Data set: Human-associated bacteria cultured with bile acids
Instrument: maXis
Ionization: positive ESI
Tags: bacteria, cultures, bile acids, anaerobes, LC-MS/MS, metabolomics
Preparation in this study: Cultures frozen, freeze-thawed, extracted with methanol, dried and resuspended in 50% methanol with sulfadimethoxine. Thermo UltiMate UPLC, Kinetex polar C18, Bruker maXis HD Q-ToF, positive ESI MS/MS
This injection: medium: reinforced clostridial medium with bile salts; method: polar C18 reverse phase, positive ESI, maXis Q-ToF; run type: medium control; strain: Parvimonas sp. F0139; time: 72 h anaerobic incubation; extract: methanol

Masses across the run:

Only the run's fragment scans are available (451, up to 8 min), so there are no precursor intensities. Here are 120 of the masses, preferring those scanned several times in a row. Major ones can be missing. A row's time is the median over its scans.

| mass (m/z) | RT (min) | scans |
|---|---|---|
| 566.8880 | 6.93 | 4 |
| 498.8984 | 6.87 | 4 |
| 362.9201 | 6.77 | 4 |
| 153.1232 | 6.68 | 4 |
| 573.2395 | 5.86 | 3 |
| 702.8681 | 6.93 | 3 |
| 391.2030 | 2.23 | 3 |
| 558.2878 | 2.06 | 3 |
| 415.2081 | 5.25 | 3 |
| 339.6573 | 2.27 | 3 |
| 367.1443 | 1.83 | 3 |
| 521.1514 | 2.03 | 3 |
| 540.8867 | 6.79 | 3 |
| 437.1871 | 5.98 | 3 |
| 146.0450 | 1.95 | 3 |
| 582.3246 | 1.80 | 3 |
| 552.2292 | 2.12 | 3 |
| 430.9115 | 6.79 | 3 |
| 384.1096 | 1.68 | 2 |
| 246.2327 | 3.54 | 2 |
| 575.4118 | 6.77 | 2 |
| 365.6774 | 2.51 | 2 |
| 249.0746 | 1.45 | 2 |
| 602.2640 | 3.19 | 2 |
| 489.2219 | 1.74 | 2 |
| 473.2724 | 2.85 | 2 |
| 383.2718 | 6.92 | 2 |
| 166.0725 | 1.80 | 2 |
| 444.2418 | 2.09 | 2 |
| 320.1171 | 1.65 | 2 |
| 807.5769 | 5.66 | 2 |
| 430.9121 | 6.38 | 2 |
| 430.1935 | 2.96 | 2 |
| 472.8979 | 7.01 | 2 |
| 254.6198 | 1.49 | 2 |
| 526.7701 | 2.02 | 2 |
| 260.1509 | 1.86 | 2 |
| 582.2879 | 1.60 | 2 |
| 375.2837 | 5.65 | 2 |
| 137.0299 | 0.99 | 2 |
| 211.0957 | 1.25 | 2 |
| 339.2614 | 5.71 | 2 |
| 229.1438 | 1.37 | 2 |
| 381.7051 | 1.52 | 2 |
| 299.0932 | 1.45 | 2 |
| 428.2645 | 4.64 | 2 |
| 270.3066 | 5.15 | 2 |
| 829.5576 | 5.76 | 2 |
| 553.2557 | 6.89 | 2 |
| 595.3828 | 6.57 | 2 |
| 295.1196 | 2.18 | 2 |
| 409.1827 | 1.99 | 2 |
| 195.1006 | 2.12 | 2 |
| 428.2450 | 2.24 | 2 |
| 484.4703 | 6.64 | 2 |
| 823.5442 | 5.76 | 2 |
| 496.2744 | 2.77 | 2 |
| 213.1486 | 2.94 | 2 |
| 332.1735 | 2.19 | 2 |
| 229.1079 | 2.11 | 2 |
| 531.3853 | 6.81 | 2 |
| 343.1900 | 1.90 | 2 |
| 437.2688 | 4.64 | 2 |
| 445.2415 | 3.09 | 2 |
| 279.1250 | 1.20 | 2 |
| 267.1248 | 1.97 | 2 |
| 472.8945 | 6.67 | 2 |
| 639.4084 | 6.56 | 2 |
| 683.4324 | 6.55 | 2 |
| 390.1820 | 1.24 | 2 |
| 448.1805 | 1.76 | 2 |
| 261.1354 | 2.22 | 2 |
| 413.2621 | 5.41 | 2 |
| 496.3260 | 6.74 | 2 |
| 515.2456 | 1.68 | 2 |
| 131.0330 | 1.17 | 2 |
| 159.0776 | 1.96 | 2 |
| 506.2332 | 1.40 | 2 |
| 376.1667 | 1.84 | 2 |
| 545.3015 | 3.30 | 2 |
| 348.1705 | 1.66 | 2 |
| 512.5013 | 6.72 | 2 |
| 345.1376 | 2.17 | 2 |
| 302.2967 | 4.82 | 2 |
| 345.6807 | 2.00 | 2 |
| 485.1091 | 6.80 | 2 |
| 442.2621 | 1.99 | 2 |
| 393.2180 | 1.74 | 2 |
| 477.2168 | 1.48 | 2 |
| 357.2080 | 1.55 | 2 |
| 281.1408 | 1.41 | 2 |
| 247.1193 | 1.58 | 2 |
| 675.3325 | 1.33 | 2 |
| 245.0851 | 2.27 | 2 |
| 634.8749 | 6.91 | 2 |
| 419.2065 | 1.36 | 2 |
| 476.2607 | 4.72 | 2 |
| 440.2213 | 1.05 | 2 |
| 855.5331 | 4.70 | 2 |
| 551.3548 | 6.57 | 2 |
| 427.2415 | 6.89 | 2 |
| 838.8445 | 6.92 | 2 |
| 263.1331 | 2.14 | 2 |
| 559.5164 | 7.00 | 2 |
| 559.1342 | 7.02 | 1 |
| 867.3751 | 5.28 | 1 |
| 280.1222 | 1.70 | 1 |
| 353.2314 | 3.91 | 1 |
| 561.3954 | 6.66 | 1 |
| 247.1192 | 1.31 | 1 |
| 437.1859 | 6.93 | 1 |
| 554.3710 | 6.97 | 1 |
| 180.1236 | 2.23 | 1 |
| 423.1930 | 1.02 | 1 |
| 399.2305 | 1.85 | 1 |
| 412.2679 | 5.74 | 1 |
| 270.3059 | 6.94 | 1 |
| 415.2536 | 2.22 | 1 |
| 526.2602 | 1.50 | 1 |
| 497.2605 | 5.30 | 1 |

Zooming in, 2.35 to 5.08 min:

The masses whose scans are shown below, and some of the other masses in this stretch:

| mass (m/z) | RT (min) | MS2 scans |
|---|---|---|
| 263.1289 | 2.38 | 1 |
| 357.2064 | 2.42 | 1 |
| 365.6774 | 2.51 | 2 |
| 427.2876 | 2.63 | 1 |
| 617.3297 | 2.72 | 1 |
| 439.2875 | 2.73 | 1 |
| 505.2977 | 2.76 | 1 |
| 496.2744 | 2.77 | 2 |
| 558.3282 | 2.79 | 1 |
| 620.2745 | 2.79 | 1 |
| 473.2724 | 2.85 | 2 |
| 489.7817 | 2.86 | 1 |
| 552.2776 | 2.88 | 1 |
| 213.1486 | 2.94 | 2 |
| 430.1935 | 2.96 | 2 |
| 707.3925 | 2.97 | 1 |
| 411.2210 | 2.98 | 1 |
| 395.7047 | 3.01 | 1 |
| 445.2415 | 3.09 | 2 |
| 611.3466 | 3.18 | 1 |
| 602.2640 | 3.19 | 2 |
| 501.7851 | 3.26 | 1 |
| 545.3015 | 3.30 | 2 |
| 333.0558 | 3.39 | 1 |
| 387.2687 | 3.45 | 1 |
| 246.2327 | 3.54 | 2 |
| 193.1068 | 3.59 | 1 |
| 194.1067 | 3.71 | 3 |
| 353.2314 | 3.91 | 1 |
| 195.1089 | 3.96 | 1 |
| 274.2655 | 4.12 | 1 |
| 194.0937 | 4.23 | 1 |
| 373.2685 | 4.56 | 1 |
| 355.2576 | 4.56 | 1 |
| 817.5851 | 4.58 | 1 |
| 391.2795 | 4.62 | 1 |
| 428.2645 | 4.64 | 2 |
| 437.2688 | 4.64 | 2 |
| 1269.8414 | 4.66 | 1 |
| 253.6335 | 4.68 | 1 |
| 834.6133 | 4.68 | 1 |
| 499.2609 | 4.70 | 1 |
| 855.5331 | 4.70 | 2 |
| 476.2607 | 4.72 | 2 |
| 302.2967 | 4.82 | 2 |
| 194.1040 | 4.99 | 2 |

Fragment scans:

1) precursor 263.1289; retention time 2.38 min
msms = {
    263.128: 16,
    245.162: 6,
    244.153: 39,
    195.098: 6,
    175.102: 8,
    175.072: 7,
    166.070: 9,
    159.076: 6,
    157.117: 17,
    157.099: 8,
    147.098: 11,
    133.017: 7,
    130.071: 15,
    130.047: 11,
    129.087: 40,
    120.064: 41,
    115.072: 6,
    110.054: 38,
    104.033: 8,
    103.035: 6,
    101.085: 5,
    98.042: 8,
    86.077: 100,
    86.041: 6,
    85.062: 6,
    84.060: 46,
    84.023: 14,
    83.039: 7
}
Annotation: Unassigned.

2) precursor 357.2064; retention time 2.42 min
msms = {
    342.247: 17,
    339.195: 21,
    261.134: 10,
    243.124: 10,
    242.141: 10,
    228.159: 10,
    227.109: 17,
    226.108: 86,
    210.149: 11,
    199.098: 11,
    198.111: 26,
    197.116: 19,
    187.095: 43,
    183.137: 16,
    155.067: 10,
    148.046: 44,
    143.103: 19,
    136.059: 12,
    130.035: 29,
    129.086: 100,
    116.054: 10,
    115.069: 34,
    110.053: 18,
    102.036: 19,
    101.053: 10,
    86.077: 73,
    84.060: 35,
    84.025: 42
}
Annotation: Neutral losses: H2O to 339.195.

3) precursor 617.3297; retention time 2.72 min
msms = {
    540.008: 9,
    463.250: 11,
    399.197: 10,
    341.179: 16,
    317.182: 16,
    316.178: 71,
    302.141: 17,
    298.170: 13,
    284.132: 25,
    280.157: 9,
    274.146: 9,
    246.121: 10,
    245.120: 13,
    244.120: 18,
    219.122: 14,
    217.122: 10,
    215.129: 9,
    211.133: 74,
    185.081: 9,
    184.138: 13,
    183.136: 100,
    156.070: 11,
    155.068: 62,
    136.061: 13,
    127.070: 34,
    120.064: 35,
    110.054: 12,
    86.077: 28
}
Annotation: Ion C30H45N6O8+, likely [M+H]+ of C30H44N6O8; structure open. This scan alone may not settle the call.
Assigned peaks: m/z 136.061 C4H10NO4+; m/z 183.136 C7H15N6+; m/z 211.133 C12H19O3+; m/z 217.122 C14H17O2+; m/z 219.122 C10H19O5+; m/z 246.121 C8H16N5O4+; m/z 302.141 C18H16N5+; m/z 341.179 C10H25N6O7+
Structure candidates for C30H44N6O8 [M+H]+, most likely first: CCC(C)C(NC(=O)C1CCCN1C(=O)C(Cc1ccccc1)NC(=O)C1CCCN1C(=O)CN)C(=O)NC(CO)C(=O)O (in silico) 6%; CC(C)CC(NC(=O)C1CCCN1C(=O)C(Cc1ccccc1)NC(=O)C1CCCN1C(=O)CN)C(=O)NC(CO)C(=O)O (in silico) 4%; not listed 90%

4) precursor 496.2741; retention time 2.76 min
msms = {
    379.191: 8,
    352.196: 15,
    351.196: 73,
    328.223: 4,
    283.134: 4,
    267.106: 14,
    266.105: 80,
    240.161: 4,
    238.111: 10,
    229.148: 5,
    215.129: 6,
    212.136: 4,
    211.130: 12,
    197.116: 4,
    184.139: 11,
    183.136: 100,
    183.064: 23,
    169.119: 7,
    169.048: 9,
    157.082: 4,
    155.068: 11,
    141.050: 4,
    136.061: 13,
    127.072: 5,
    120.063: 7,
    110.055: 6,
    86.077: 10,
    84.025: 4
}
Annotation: Ion formula probably C23H38N5O7+. This scan alone may not settle the call.
Assigned peaks: m/z 183.064 C9H11O4+; m/z 211.130 C10H17N3O2+•; m/z 238.111 C15H14N2O+•; m/z 328.223 C16H30N3O4+; m/z 351.196 C21H25N3O2+•

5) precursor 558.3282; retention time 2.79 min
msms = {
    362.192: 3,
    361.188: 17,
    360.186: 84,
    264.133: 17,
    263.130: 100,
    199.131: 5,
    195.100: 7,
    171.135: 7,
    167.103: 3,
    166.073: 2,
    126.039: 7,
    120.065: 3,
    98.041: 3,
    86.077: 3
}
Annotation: Ion formula probably C29H44N5O6+. This scan alone may not settle the call.
Assigned peaks: m/z 126.039 C2H8NO5+; m/z 360.186 C14H26N5O6+

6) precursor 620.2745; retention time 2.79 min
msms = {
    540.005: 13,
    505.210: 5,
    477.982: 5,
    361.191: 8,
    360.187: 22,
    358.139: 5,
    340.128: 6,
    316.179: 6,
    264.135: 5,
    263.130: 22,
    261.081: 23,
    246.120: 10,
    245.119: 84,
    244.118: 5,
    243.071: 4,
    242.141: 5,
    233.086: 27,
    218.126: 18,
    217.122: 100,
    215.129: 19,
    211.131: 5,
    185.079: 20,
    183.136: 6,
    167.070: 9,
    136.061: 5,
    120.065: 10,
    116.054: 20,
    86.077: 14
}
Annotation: Ion C29H42N5O8S+, likely [M+H]+ of C29H41N5O8S; structure open. This scan alone may not settle the call.
Assigned peaks: m/z 120.065 C4H10NO3+; m/z 136.061 C5H6N5+; m/z 167.070 C9H11O3+; m/z 185.079 C7H11N3O3+•; m/z 217.122 C14H17O2+; m/z 233.086 C11H13N4S+; m/z 242.141 C13H16N5+; m/z 244.118 C11H18NO5+
Structure candidates for C29H41N5O8S [M+H]+, most likely first: CSCCC(NC(=O)C(N)CCC(=O)O)C(=O)N1CCCC1C(=O)NC(Cc1ccccc1)C(=O)N1CCCC1C(=O)O (in silico) 10%; not listed 90%

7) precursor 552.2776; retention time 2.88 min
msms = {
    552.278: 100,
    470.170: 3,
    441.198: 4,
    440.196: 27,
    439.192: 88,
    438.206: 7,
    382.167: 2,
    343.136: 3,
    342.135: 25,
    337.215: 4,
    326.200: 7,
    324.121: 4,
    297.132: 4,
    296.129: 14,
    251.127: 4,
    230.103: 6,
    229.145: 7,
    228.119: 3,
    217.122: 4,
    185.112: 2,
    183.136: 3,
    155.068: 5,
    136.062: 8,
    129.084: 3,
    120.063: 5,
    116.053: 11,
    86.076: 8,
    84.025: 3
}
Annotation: Ion formula probably C27H39N5NaO6+. This scan alone may not settle the call.

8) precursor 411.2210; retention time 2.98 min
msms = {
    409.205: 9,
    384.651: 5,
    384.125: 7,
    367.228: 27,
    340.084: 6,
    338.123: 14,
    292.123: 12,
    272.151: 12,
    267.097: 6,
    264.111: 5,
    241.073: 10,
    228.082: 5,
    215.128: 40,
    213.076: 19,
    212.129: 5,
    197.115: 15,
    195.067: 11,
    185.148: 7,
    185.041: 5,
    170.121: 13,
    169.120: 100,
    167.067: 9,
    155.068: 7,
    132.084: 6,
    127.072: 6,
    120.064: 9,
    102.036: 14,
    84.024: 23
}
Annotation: Ion C23H28FN4O2+, likely [M+H]+ of C23H27FN4O2; structure open. This scan alone may not settle the call.
Assigned peaks: m/z 84.024 C4H3FN+; m/z 102.036 C4H5FNO+; m/z 197.115 C9H15N3O2+•; m/z 213.076 C11H9N4O+; m/z 215.128 C12H15N4+; m/z 228.082 C14H11FNO+; m/z 241.073 C12H9N4O2+; m/z 272.151 C16H20N2O2+•; m/z 292.123 C18H15FN3+; m/z 367.228 C22H28FN4+ (CO2 lost)
Structure candidates for C23H27FN4O2 [M+H]+, most likely first: Famitinib, CCN(CC)CCN1CCc2[nH]c(C=C3C(=O)Nc4ccc(F)cc43)c(C)c2C1=O 33%; not listed 67%

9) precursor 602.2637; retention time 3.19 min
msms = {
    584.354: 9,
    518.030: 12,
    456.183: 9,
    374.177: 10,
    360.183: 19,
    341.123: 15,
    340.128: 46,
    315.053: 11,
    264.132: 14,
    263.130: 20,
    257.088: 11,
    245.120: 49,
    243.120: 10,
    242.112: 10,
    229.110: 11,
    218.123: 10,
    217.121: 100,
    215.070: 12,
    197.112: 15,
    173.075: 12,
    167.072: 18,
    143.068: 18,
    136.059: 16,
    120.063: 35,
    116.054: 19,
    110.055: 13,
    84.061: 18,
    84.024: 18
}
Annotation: Ion C29H40N5O7S+, likely [M+H]+ of C29H39N5O7S; structure open. This scan alone may not settle the call.
Assigned peaks: m/z 173.075 C7H13N2OS+; m/z 217.121 C12H15N3O+•; m/z 229.110 C14H15NO2+•; m/z 245.120 C12H21O3S+; m/z 257.088 C9H13N4O5+; m/z 341.123 C17H17N4O4+
Structure candidates for C29H39N5O7S [M+H]+, most likely first: CSCCC(NC(=O)C1CCC(=O)N1)C(=O)N1CCCC1C(=O)NC(Cc1ccccc1)C(=O)N1CCCC1C(=O)O (in silico) 18%; not listed 82%

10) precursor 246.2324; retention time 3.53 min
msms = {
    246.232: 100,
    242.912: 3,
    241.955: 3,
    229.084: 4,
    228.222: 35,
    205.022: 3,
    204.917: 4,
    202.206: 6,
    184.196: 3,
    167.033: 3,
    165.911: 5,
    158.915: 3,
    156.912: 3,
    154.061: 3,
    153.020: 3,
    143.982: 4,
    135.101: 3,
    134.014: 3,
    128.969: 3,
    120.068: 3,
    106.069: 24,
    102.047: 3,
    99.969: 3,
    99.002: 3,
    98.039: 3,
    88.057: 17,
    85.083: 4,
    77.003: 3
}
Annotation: Neutral losses: H2O to 228.222.

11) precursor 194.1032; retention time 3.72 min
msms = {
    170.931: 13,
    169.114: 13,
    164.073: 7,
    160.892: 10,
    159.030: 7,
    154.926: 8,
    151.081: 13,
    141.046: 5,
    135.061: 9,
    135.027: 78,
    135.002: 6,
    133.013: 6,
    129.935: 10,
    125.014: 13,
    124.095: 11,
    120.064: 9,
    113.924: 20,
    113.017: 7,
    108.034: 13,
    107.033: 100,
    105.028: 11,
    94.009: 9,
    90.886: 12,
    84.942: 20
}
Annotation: Ion formula probably C8H12N5O+. This scan alone may not settle the call. Much of the strong signal is not assigned to this ion.

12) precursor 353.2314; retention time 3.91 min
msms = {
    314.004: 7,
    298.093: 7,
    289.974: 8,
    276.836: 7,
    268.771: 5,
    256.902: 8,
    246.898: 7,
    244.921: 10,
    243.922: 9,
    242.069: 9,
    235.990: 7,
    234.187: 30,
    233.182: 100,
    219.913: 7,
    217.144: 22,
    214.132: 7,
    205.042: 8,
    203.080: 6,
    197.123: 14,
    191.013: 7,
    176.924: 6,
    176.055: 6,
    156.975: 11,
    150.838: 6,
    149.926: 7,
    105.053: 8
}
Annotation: Ion formula probably C20H33O5+. This scan alone may not settle the call. Much of the strong signal is not assigned to this ion.

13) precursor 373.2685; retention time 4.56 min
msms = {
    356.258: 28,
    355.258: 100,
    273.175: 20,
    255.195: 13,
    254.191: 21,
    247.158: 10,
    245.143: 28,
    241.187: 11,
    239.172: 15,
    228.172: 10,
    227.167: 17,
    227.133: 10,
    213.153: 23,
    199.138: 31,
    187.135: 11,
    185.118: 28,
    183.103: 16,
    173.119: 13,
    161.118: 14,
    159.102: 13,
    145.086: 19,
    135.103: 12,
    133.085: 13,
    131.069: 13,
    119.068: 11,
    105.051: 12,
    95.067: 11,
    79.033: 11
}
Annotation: Neutral losses: H2O to 355.258. Small ions: 161.118 C8H17O3+, 159.102 C8H15O3+.

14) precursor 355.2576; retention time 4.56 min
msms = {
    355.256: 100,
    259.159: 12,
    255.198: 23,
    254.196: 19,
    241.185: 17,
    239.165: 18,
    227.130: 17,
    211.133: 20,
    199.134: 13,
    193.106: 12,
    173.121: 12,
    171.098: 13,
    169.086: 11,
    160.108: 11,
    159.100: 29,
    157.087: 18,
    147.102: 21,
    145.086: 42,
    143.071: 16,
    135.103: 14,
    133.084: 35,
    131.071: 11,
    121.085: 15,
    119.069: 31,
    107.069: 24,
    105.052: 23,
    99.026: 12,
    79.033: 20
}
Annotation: Small ions: 147.102 C7H15O3+, 145.086 C7H13O3+, 143.071 C7H11O3+, 131.071 C6H11O3+, 121.085 C5H13O3+, 119.069 C5H11O3+.

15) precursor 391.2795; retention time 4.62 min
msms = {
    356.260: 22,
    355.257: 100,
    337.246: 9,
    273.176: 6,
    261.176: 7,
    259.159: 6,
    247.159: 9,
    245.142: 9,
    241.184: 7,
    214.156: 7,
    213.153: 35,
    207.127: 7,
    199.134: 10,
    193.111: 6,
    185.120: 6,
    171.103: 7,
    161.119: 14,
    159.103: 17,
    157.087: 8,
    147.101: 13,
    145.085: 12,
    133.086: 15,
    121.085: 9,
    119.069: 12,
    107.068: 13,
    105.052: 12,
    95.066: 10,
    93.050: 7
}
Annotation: Neutral losses: 2 H2O to 355.257.

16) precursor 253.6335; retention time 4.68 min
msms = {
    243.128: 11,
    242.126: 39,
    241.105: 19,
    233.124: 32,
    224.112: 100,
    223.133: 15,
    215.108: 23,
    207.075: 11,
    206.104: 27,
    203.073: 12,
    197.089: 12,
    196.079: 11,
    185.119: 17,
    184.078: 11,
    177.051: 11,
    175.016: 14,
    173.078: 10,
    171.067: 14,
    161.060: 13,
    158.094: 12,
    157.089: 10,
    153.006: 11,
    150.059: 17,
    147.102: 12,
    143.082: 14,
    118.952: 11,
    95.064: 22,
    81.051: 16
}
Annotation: Unassigned.

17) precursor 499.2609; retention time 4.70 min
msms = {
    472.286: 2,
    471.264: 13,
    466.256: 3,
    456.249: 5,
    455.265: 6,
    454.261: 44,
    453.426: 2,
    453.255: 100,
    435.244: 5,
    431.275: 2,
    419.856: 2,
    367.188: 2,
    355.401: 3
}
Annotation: Neutral losses: CO to 471.264, CH2O2 to 453.255. Candidate ion formulas, none certain: C28H36FN2O5+, score 0.08.

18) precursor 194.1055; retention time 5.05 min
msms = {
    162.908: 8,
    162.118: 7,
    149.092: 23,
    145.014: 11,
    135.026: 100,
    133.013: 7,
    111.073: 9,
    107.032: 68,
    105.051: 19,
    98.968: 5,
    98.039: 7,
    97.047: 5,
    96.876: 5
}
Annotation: Unknown.

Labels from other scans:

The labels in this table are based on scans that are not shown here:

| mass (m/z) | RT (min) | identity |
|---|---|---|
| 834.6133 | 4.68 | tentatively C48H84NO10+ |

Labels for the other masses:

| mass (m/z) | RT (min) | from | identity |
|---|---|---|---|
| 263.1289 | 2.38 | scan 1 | unassigned |
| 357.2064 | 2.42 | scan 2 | unassigned |
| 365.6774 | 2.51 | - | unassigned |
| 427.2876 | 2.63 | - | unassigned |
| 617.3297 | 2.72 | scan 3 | probably C30H44N6O8 [M+H]+ |
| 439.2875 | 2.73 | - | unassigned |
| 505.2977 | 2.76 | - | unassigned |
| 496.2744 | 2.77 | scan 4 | tentatively C23H38N5O7+ |
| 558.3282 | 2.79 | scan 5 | tentatively C29H44N5O6+ |
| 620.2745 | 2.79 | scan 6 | probably C29H41N5O8S [M+H]+ |
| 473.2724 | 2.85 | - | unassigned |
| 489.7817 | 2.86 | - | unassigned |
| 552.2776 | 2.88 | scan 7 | tentatively C27H39N5NaO6+ |
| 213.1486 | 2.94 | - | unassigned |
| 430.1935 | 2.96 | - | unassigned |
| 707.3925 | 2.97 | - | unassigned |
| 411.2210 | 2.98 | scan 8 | probably C23H27FN4O2 [M+H]+ |
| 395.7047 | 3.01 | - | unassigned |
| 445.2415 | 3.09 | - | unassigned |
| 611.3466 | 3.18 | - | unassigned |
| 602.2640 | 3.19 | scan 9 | probably C29H39N5O7S [M+H]+ |
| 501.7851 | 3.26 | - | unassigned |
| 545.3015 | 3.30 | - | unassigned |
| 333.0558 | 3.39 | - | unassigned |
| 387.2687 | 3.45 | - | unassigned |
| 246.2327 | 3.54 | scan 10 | unassigned |
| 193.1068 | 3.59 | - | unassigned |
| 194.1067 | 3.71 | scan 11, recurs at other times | tentatively C8H12N5O+ (the spectrum may be mixed) (perhaps background, or a peak's tail) |
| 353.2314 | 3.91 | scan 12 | tentatively C20H33O5+ (the spectrum may be mixed) |
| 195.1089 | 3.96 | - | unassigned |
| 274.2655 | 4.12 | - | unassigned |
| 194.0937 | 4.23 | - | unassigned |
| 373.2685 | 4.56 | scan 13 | unassigned |
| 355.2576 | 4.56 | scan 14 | unassigned |
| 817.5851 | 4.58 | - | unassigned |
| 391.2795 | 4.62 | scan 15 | unassigned |
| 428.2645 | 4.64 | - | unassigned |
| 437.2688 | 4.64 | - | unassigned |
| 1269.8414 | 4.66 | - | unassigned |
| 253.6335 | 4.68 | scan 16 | unassigned |
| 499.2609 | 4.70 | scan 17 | unassigned |
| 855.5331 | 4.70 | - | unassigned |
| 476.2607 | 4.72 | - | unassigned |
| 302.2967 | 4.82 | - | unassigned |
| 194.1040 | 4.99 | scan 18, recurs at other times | unassigned (perhaps background, or a peak's tail) |